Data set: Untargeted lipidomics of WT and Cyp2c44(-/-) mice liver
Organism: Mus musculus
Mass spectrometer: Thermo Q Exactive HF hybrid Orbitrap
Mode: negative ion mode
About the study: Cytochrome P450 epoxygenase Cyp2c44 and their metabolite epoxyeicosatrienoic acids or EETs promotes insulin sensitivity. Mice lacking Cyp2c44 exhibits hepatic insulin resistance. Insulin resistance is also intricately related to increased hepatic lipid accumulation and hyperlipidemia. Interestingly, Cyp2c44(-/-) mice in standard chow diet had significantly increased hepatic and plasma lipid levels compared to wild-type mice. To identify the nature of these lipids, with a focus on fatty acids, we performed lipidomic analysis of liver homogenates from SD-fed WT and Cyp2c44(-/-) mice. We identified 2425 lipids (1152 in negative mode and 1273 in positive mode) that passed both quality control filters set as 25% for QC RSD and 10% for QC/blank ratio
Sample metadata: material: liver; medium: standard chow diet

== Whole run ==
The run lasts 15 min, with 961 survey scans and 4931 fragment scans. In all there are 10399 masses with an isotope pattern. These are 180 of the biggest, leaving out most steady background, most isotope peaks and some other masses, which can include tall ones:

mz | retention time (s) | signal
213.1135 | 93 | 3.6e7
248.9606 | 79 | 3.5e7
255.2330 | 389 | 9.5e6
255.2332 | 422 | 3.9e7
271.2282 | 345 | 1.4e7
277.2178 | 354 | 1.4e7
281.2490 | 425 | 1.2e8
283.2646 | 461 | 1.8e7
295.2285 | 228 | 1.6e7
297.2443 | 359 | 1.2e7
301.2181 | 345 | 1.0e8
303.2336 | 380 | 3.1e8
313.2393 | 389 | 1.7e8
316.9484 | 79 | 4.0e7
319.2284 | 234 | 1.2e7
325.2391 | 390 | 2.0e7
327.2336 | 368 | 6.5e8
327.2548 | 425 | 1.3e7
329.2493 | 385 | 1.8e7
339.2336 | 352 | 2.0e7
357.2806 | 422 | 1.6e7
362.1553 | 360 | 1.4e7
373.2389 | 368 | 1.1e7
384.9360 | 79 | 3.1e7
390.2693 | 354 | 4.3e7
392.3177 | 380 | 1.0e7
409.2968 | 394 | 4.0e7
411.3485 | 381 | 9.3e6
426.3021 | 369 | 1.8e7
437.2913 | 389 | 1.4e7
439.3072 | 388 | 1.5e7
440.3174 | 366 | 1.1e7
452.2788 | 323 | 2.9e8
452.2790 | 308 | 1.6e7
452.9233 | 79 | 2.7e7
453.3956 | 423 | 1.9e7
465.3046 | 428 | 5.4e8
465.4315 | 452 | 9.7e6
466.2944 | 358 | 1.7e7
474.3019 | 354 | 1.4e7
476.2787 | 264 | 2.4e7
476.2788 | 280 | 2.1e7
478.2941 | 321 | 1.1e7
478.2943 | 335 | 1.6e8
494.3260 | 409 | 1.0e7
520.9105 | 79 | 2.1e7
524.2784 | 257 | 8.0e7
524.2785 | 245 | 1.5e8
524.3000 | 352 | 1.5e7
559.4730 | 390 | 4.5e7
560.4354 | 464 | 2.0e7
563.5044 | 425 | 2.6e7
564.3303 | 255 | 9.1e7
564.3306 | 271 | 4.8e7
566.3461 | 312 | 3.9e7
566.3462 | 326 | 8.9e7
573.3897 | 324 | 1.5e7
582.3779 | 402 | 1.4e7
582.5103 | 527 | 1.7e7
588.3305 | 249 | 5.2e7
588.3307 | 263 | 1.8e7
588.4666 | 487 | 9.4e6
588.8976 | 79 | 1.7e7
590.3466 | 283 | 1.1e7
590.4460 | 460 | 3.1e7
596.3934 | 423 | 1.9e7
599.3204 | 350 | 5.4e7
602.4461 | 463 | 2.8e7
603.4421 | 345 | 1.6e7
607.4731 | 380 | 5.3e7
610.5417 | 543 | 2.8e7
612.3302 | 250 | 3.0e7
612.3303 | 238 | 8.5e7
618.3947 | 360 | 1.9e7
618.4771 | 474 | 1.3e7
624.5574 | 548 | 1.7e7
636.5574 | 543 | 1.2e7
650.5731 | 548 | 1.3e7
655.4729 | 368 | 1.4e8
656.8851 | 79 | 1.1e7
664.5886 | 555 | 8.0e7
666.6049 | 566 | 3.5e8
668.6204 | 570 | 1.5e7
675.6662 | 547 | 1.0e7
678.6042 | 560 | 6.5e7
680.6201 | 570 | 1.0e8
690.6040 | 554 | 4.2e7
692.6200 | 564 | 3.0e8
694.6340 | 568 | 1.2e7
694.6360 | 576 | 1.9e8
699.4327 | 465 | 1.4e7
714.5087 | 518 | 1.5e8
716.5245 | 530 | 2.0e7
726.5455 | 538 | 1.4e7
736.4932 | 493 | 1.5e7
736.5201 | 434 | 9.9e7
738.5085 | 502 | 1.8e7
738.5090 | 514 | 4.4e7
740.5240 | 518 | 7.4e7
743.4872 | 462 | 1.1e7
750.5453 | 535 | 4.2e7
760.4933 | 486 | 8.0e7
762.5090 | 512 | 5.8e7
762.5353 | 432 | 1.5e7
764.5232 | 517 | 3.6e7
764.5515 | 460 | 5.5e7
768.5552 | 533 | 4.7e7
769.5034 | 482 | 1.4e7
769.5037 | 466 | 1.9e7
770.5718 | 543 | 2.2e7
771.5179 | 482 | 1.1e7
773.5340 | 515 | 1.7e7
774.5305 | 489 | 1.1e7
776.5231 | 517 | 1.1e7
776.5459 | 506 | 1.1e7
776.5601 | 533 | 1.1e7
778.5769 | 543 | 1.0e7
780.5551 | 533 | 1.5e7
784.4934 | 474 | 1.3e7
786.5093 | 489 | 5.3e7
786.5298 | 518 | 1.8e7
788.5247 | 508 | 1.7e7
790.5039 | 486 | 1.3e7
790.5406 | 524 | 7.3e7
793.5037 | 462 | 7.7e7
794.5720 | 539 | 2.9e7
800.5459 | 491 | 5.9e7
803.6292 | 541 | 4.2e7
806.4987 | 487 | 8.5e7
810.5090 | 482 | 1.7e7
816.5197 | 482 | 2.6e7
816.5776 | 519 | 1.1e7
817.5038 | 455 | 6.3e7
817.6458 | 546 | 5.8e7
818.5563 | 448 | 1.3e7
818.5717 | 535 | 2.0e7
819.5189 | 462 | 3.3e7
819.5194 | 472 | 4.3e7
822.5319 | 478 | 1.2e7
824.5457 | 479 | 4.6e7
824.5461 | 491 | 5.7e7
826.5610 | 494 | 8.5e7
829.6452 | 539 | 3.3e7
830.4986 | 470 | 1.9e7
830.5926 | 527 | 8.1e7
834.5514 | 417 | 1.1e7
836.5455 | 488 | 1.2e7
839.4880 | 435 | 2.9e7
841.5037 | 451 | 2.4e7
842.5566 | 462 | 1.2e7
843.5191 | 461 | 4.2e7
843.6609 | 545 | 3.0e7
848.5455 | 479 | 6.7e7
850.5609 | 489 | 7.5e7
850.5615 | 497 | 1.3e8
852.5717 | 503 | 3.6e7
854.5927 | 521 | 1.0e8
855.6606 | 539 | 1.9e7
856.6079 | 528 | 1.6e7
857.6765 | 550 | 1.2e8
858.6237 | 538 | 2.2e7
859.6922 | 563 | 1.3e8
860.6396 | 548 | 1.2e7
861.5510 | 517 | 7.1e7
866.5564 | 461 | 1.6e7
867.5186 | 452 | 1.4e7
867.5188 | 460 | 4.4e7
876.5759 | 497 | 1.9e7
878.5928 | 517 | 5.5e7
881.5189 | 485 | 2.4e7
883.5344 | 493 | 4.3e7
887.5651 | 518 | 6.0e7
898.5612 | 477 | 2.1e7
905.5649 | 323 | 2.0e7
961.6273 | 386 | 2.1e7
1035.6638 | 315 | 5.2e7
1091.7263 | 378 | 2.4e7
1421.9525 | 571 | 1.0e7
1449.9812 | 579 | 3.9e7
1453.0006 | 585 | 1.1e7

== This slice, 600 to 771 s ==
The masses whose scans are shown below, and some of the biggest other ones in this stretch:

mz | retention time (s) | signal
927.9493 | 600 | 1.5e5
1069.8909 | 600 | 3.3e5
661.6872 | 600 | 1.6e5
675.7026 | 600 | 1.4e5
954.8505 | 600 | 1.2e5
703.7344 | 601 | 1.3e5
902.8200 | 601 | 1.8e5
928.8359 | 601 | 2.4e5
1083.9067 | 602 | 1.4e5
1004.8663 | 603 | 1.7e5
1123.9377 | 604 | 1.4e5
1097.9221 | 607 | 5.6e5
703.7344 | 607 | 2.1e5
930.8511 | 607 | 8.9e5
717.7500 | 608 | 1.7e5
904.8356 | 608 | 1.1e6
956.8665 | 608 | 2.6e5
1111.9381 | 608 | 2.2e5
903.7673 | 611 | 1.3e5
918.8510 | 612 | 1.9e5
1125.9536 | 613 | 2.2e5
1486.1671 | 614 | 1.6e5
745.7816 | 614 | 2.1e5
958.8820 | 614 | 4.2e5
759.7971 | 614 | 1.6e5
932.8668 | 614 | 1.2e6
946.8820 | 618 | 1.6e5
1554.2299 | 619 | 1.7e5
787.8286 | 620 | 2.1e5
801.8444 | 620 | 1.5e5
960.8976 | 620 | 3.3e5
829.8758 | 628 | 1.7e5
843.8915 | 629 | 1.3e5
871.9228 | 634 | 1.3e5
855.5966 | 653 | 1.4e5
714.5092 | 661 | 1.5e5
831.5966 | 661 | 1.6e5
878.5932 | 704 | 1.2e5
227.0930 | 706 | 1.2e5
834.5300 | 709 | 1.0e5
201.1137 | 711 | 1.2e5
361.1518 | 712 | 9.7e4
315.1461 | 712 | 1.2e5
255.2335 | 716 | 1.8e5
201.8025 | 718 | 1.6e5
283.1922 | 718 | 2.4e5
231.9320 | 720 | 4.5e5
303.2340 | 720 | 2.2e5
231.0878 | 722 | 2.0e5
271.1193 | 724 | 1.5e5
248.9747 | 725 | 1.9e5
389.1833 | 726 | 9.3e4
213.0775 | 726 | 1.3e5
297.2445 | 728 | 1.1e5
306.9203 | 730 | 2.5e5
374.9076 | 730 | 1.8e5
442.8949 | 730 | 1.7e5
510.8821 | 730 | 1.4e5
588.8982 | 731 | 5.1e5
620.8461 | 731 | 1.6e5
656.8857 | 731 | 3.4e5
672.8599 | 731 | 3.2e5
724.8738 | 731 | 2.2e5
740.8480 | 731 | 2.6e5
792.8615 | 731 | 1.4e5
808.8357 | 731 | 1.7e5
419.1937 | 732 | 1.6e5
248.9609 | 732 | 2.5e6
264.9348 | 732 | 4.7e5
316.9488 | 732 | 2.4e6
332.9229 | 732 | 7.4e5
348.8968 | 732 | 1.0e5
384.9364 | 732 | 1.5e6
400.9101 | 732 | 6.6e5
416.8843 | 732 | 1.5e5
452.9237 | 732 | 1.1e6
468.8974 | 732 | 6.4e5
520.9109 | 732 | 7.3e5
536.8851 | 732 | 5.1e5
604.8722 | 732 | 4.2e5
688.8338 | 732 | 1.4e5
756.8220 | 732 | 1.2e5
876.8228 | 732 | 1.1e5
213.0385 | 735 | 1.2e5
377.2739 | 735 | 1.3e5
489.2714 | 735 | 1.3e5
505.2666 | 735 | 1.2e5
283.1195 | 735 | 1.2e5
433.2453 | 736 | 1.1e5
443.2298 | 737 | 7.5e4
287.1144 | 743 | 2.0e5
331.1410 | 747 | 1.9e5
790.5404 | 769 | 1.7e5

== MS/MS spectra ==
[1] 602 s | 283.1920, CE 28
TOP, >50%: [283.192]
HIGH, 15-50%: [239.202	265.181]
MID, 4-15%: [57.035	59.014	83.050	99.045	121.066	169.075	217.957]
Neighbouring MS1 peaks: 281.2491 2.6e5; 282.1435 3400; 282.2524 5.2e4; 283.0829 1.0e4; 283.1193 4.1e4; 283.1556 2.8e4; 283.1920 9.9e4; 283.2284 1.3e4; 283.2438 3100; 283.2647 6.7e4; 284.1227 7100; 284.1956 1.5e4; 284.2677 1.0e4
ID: Assigned product ions: 265.181 C16H25O3-, 239.202 C15H27O2-. The ion is C16H27O4-. Estimated probability 1.00.

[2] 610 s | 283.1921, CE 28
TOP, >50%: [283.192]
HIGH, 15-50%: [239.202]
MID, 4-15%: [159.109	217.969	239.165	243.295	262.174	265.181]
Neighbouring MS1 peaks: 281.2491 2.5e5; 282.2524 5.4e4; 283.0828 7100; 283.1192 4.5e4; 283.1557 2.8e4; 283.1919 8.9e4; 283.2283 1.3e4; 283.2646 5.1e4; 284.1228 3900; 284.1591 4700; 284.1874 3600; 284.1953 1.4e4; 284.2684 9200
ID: Fragments: 265.181 C16H25O3-, 239.202 C15H27O2-, 239.165 C14H23O3-. Ion C16H27O4-, likely [M-H]- of C16H28O4; structure open. Estimated probability 0.80. The spectrum may be mixed.

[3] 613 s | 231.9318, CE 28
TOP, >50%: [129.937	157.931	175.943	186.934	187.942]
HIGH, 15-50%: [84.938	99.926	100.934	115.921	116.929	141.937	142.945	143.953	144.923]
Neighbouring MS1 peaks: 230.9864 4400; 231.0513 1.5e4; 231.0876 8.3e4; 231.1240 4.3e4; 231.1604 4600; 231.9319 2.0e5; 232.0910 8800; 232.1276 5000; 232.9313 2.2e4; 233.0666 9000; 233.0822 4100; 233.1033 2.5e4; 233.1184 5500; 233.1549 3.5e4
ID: Likely inorganic or metal-containing ion. Estimated probability 0.80.

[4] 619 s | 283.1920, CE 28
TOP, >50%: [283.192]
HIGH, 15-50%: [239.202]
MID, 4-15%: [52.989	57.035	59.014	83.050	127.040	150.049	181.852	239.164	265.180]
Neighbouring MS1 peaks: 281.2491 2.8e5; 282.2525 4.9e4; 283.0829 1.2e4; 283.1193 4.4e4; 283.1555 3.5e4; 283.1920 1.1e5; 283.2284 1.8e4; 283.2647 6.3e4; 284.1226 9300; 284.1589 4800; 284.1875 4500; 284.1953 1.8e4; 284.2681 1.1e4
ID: Assigned ions: 265.180 C16H25O3-, 239.202 C15H27O2-, 57.035 C3H5O-. Ion C16H27O4-, likely [M-H]- of C16H28O4; structure open. Estimated probability 0.87. The spectrum may be mixed.

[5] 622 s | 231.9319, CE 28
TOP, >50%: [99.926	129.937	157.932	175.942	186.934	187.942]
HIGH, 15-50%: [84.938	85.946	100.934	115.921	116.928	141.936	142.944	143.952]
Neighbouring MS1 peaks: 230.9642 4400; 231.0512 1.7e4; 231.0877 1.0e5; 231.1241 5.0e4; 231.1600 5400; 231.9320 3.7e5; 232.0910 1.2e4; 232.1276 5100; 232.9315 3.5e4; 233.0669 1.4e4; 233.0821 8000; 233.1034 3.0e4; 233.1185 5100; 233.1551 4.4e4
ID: Likely inorganic or metal-containing ion. Estimated probability 0.80.

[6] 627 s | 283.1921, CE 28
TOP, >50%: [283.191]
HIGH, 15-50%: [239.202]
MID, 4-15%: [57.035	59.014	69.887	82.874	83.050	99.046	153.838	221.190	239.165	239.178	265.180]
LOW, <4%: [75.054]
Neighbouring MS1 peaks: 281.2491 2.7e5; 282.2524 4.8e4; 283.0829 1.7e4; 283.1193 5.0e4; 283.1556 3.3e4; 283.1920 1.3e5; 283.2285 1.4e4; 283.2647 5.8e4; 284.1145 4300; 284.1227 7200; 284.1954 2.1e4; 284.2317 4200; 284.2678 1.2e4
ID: Ion C16H27O4-, likely [M-H]- of C16H28O4; structure open. Estimated probability 0.88. The spectrum may be mixed.

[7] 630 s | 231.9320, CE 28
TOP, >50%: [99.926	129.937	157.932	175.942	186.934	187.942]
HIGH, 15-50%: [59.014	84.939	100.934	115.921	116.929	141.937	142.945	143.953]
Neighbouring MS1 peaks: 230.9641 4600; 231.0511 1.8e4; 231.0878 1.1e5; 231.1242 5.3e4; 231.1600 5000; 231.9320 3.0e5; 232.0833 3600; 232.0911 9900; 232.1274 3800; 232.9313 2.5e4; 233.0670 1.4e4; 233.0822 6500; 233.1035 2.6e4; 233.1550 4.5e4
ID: Likely inorganic or metal-containing ion. Estimated probability 0.80.

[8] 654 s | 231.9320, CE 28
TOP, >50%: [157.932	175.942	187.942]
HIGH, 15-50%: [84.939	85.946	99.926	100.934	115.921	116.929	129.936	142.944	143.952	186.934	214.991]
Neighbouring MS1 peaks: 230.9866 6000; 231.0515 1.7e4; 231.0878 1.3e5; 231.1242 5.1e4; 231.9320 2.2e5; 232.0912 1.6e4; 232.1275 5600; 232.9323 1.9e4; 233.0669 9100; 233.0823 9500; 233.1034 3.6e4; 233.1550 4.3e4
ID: Likely inorganic or metal-containing ion. Estimated probability 0.80.

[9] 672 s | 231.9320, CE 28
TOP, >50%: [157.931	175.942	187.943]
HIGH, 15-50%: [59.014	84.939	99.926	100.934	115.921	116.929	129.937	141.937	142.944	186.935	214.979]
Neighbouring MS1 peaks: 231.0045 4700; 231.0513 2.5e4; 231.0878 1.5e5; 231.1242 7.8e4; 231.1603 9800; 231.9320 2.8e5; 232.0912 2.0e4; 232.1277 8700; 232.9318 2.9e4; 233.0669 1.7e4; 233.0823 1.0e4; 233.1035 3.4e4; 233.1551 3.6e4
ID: Likely inorganic or metal-containing ion. Estimated probability 0.80.

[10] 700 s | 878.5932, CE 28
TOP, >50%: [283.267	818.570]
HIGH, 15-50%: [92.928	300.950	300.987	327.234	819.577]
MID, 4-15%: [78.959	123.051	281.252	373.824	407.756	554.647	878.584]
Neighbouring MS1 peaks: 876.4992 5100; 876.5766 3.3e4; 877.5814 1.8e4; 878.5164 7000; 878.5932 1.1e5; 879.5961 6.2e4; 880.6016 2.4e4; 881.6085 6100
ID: Assigned product ions: 818.570 C47H81NO8P-, 327.234 C22H31O2-, 78.959 O3P-. Ion C49H85NO10P-, likely [M+HCOO]- of C48H84NO8P; structure open.

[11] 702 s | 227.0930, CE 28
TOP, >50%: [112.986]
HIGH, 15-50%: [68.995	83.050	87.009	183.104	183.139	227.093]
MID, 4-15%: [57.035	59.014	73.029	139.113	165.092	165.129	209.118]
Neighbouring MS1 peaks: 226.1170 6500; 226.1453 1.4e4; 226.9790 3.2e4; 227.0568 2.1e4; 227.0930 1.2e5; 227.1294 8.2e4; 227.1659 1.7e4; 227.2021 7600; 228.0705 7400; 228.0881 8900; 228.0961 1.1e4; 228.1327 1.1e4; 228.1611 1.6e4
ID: Assigned product ions: 139.113 C9H15O-, 87.009 C3H3O3-, 83.050 C5H7O-, 73.029 C3H5O2-, 59.014 C2H3O2-, 57.035 C3H5O-. Best ion formula, uncertain: C11H15O5-. The spectrum may be mixed.

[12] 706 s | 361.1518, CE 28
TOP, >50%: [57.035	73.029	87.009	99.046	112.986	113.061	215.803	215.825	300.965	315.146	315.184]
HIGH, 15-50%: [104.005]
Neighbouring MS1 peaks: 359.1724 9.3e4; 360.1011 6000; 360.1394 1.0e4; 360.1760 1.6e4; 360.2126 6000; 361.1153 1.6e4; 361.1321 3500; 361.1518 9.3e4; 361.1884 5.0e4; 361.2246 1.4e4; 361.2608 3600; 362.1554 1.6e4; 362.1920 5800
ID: Best ion formula, uncertain: C16H25O9-. Another ion of the same compound would help confirm this. Estimated probability 0.75.

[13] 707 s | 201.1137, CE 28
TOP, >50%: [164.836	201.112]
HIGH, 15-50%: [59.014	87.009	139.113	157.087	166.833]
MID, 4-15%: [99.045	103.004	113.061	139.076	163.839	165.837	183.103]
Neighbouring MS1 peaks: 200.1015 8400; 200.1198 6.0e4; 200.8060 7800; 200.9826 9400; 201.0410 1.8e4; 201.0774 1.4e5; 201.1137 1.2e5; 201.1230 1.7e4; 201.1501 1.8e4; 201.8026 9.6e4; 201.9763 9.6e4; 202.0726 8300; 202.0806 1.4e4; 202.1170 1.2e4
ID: Assigned ions: 139.113 C9H15O-, 87.009 C3H3O3-. The ion is C10H17O4-. Estimated probability 0.97. The spectrum may be mixed.

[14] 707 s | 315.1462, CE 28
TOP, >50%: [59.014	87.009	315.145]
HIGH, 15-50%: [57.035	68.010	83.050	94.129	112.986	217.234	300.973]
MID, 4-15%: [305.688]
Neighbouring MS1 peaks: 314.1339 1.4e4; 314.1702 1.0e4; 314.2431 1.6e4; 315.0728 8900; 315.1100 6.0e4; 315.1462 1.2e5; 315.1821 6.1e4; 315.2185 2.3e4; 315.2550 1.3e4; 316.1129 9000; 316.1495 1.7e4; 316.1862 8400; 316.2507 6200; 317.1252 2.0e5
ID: Best ion formula, uncertain: C15H23O7-. A better scan would help confirm this. Estimated probability 0.77. The spectrum may be mixed.

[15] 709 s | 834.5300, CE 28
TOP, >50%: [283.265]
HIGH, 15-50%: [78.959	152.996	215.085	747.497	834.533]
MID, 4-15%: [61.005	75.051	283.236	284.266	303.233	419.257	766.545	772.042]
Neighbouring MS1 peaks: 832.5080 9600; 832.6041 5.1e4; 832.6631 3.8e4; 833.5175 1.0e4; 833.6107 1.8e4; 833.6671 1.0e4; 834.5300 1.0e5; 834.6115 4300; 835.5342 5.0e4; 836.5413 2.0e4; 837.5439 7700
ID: Fragments: 283.265 C18H35O2-, 152.996 C3H6O5P-. The ion is C46H77NO10P-. Estimated probability 0.98. Likely class: Glycerophospholipids.

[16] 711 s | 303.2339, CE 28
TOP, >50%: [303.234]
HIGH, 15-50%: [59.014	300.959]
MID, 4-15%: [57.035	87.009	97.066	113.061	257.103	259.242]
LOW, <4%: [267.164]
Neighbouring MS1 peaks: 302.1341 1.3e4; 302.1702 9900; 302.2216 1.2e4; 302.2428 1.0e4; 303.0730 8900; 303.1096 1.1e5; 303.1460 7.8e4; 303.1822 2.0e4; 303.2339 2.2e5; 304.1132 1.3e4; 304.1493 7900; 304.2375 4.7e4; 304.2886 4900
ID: The ion is C20H31O2-. A better scan would help confirm this. The spectrum may be mixed.

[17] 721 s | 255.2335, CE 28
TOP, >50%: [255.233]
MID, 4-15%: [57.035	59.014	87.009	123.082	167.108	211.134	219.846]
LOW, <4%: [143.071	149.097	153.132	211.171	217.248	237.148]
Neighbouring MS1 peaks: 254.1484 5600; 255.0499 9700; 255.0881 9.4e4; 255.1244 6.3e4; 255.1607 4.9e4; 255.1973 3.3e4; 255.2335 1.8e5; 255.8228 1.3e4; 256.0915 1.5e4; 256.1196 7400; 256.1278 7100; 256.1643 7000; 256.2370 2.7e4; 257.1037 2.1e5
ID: Assigned ions: 211.171 C13H23O2-, 123.082 C8H11O-, 59.014 C2H3O2-, 57.035 C3H5O-. Ion C16H31O2-, likely [M-H]- of C16H32O2; structure open. The spectrum may be mixed.

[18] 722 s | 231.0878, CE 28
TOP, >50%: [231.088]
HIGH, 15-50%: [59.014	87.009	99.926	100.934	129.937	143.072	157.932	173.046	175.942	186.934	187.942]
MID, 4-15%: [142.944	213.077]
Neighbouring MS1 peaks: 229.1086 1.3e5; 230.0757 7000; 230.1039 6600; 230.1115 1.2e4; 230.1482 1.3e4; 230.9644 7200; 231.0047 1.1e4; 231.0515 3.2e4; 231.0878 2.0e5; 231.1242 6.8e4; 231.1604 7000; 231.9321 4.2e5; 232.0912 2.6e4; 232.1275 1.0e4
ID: The ion is C10H15O6-. A better scan would help confirm this.

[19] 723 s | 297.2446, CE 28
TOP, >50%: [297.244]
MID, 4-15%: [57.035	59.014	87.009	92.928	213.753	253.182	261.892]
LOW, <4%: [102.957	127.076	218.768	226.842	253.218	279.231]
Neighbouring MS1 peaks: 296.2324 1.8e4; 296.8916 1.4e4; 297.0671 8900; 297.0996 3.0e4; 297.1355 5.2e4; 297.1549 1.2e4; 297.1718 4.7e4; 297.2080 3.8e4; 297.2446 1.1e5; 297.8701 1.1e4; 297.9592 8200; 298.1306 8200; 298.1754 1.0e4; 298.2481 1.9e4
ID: Fragments: 87.009 C3H3O3-, 59.014 C2H3O2-. Best ion formula, uncertain: C18H33O3-. The spectrum may be mixed.

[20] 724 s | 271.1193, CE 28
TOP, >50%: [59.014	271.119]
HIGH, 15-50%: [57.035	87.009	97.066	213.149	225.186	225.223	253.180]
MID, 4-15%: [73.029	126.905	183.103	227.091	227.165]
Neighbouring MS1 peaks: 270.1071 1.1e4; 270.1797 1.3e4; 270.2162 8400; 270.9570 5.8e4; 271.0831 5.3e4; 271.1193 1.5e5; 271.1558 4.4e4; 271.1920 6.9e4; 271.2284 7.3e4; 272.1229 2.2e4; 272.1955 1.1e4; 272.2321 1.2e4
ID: Best ion formula, uncertain: C13H19O6-. Another ion of the same compound would help confirm this. Estimated probability 0.71. The spectrum may be mixed.

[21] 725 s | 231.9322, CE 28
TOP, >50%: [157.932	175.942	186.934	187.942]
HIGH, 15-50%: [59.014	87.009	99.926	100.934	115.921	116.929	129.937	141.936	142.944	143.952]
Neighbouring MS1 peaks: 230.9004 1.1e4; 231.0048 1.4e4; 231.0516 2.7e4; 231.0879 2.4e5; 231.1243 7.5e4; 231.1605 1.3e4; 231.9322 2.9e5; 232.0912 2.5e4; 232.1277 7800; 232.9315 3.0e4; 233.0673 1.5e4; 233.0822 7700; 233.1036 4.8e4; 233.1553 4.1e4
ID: Likely inorganic or metal-containing ion. Estimated probability 0.80.

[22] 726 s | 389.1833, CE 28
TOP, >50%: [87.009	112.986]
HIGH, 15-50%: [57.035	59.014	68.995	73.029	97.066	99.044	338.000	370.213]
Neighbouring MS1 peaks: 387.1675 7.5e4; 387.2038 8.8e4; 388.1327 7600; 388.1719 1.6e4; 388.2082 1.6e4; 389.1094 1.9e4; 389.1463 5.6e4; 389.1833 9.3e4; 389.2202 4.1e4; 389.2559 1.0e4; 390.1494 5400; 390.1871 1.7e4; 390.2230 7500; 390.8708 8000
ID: The ion is C18H29O9-. A better scan would help confirm this. Estimated probability 0.96. The spectrum may be mixed.

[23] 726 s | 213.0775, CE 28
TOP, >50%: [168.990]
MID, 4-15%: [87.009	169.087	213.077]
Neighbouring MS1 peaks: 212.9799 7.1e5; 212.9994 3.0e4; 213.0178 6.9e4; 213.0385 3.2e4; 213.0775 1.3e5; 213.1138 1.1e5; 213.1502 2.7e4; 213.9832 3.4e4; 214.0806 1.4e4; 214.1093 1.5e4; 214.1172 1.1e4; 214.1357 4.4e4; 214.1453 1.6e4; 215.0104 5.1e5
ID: The ion is C10H13O5-. Possibly formed in the source. Much of the strong signal is not assigned to this ion. The spectrum may be mixed.

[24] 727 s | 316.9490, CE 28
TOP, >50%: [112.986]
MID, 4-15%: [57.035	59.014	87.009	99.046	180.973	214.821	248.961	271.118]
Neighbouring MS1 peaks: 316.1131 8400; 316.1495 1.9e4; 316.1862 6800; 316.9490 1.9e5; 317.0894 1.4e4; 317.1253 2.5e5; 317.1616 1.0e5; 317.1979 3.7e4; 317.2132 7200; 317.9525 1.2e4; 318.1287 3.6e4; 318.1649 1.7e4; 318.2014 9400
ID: Probably not a sample metabolite as such: salt cluster ion, C5HO6F6Na2-. Estimated probability 0.95. The spectrum may be mixed.

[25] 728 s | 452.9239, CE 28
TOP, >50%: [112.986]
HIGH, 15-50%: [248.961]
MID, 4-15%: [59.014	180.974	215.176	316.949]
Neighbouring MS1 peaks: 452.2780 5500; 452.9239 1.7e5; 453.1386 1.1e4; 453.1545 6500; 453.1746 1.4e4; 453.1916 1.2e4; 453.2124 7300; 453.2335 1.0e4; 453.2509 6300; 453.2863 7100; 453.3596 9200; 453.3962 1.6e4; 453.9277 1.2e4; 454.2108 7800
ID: Likely inorganic or metal-containing ion. Estimated probability 0.80.

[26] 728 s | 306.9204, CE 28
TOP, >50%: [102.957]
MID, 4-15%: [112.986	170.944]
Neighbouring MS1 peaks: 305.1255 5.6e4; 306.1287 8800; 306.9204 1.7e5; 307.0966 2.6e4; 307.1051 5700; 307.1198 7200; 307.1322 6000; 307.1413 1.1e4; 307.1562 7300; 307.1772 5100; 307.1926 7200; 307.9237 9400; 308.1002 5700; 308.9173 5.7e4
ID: Likely inorganic or metal-containing ion. Estimated probability 0.80.

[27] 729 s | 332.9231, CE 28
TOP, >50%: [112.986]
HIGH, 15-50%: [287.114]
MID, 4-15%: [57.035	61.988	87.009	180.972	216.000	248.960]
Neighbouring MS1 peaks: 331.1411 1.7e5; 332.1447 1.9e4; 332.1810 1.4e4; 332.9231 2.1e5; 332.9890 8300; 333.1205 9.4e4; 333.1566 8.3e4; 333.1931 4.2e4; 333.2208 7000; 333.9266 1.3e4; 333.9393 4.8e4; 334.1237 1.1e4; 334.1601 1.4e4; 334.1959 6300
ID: Likely inorganic or metal-containing ion. Estimated probability 0.80. The spectrum may be mixed.

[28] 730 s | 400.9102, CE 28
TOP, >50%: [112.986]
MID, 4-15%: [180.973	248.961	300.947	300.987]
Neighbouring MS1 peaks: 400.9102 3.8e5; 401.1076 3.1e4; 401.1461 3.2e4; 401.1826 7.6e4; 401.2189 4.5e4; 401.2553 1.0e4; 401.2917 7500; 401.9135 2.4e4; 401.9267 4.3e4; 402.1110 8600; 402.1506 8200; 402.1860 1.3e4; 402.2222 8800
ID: Probably not a sample metabolite as such: salt cluster ion, C6O6F9NaK-. Estimated probability 0.94.

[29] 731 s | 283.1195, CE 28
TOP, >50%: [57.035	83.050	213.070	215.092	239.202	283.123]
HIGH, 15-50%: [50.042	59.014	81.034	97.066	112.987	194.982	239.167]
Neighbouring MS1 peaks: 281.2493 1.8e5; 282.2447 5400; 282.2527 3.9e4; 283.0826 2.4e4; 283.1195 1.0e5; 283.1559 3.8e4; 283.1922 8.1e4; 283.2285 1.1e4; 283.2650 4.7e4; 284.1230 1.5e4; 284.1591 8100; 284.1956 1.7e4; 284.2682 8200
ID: Best ion formula, uncertain: C14H19O6-. The call may need more than this one scan. Estimated probability 0.77. The spectrum may be mixed.

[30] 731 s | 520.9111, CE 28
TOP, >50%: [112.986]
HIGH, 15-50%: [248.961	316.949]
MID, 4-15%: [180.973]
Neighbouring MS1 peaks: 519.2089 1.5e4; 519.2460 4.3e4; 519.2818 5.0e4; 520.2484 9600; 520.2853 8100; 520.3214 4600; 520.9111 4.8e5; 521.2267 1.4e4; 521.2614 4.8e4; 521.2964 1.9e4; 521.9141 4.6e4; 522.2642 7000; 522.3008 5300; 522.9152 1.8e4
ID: Likely inorganic or metal-containing ion. Estimated probability 0.80.

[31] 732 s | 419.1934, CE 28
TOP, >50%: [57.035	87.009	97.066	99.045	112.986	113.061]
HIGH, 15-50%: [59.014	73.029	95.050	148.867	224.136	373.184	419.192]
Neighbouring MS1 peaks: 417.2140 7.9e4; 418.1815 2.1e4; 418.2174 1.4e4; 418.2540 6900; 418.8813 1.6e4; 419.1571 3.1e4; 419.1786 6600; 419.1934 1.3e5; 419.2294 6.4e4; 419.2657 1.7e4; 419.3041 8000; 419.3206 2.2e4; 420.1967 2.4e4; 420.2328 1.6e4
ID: Best ion formula, uncertain: C19H31O10-. A better scan would help confirm this. Estimated probability 0.76. The spectrum may be mixed.

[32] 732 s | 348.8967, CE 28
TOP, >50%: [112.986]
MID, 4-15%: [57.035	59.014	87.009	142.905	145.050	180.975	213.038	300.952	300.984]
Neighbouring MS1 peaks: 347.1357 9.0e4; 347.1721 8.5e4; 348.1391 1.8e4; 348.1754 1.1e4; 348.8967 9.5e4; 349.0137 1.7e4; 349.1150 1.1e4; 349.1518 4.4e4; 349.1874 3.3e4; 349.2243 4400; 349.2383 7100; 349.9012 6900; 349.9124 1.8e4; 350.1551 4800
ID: Likely inorganic or metal-containing ion. Estimated probability 0.80. The spectrum may be mixed.

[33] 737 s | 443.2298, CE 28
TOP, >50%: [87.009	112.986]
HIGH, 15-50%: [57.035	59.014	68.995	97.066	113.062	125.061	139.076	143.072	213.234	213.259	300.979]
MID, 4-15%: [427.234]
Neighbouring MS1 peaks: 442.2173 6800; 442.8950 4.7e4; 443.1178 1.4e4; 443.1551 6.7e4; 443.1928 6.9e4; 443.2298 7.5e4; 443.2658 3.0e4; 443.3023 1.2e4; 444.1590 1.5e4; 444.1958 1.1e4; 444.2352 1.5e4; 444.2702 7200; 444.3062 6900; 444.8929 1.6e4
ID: Best ion formula, uncertain: C22H35O9-. Another ion of the same compound would help confirm this. The spectrum may be mixed.

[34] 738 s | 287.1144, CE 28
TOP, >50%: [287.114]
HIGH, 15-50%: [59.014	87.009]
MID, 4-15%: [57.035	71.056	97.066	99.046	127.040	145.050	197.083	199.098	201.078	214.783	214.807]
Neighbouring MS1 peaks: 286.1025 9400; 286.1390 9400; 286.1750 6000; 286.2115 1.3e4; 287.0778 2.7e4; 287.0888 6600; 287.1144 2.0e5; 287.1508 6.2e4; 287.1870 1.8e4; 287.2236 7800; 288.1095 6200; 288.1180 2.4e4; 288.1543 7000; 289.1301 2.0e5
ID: Best ion formula, uncertain: C13H19O7-. Estimated probability 0.69.

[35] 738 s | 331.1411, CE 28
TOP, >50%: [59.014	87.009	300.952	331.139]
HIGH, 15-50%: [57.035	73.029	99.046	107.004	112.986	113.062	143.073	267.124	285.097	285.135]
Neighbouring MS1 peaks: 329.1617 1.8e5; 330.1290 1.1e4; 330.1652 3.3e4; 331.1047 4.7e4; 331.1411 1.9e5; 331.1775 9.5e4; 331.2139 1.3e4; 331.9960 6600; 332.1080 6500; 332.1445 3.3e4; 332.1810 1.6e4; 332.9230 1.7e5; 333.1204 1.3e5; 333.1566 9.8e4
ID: The ion is C15H23O8-. A better scan would help confirm this. Estimated probability 0.95.

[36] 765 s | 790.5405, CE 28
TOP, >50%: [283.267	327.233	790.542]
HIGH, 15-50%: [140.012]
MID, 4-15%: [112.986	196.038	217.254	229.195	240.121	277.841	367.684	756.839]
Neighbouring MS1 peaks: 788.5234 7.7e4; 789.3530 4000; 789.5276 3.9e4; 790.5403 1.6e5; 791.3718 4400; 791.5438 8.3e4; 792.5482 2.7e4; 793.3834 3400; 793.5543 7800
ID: Fragment formulas: 327.233 C22H31O2-, 196.038 C5H11NO5P-, 140.012 C2H7NO4P-. The ion is C45H77NO8P-.

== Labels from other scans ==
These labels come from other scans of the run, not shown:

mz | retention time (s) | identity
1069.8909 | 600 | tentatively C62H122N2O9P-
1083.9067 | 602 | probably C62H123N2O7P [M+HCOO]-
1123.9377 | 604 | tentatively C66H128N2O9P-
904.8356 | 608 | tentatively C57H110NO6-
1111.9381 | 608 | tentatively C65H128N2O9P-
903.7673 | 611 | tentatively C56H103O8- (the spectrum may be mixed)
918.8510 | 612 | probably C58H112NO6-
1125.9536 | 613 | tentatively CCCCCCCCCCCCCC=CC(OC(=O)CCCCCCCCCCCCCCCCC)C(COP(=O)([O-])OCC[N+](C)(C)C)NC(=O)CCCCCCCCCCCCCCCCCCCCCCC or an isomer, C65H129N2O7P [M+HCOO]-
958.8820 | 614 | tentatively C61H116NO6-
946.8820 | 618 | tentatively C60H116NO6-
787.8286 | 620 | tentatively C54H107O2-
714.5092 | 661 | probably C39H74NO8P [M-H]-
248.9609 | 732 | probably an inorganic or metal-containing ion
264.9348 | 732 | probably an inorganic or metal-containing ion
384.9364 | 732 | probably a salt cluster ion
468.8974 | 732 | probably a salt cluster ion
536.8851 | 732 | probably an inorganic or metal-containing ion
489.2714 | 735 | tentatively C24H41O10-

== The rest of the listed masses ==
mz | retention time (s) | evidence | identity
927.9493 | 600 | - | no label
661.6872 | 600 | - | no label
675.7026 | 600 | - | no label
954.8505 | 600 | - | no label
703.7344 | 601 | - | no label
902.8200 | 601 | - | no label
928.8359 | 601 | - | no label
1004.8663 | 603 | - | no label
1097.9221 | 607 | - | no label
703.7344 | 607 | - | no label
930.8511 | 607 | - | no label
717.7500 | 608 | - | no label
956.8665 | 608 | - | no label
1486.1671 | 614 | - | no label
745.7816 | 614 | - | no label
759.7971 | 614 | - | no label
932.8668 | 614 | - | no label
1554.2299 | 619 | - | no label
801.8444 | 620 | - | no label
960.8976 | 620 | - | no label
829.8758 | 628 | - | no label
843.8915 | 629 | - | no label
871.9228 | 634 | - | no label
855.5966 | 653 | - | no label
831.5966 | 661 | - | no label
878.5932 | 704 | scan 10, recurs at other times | probably C48H84NO8P [M+HCOO]- (perhaps background, or a peak's tail)
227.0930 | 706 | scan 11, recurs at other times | tentatively C11H15O5- (the spectrum may be mixed) (perhaps background, or a peak's tail)
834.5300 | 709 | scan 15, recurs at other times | C46H77NO10P- (perhaps background, or a peak's tail)
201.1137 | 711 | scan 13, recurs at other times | C10H17O4- (the spectrum may be mixed) (perhaps background, or a peak's tail)
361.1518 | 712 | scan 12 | tentatively C16H25O9-
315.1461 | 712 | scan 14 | tentatively C15H23O7- (the spectrum may be mixed)
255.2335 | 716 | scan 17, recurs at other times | probably C16H32O2 [M-H]- (the spectrum may be mixed) (perhaps background, or a peak's tail)
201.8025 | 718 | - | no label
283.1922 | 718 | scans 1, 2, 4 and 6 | probably C16H28O4 [M-H]- (the spectrum may be mixed)
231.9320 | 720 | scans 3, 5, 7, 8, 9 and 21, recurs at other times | probably an inorganic or metal-containing ion (perhaps background, or a peak's tail)
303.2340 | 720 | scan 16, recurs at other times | probably C20H31O2- (the spectrum may be mixed) (perhaps background, or a peak's tail)
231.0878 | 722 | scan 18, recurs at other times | probably C10H15O6- (perhaps background, or a peak's tail)
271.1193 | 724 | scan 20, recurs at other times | tentatively C13H19O6- (the spectrum may be mixed) (perhaps background, or a peak's tail)
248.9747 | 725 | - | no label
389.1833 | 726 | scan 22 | probably C18H29O9- (the spectrum may be mixed)
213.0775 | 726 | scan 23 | probably C10H13O5- (the spectrum may be mixed)
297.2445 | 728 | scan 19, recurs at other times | tentatively C18H33O3- (the spectrum may be mixed) (perhaps background, or a peak's tail)
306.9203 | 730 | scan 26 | probably an inorganic or metal-containing ion
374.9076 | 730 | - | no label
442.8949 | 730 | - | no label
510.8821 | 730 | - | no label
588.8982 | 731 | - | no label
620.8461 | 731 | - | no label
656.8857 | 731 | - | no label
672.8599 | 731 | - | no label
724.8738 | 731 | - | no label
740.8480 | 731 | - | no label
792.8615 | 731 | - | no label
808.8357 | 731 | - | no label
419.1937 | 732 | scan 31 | tentatively C19H31O10- (the spectrum may be mixed)
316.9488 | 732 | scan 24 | probably a salt cluster ion
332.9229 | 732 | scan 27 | probably an inorganic or metal-containing ion
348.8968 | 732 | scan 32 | probably an inorganic or metal-containing ion
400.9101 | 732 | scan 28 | probably a salt cluster ion
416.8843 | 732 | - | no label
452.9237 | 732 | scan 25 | probably an inorganic or metal-containing ion
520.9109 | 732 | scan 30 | probably an inorganic or metal-containing ion
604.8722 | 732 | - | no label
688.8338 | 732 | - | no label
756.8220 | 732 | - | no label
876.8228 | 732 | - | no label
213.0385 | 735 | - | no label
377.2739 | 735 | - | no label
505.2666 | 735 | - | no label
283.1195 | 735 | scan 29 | tentatively C14H19O6- (the spectrum may be mixed)
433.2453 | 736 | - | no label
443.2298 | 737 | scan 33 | tentatively C22H35O9- (the spectrum may be mixed)
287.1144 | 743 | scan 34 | tentatively C13H19O7-
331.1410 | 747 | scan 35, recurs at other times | probably C15H23O8- (perhaps background, or a peak's tail)
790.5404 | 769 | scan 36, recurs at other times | probably C45H77NO8P- (perhaps background, or a peak's tail)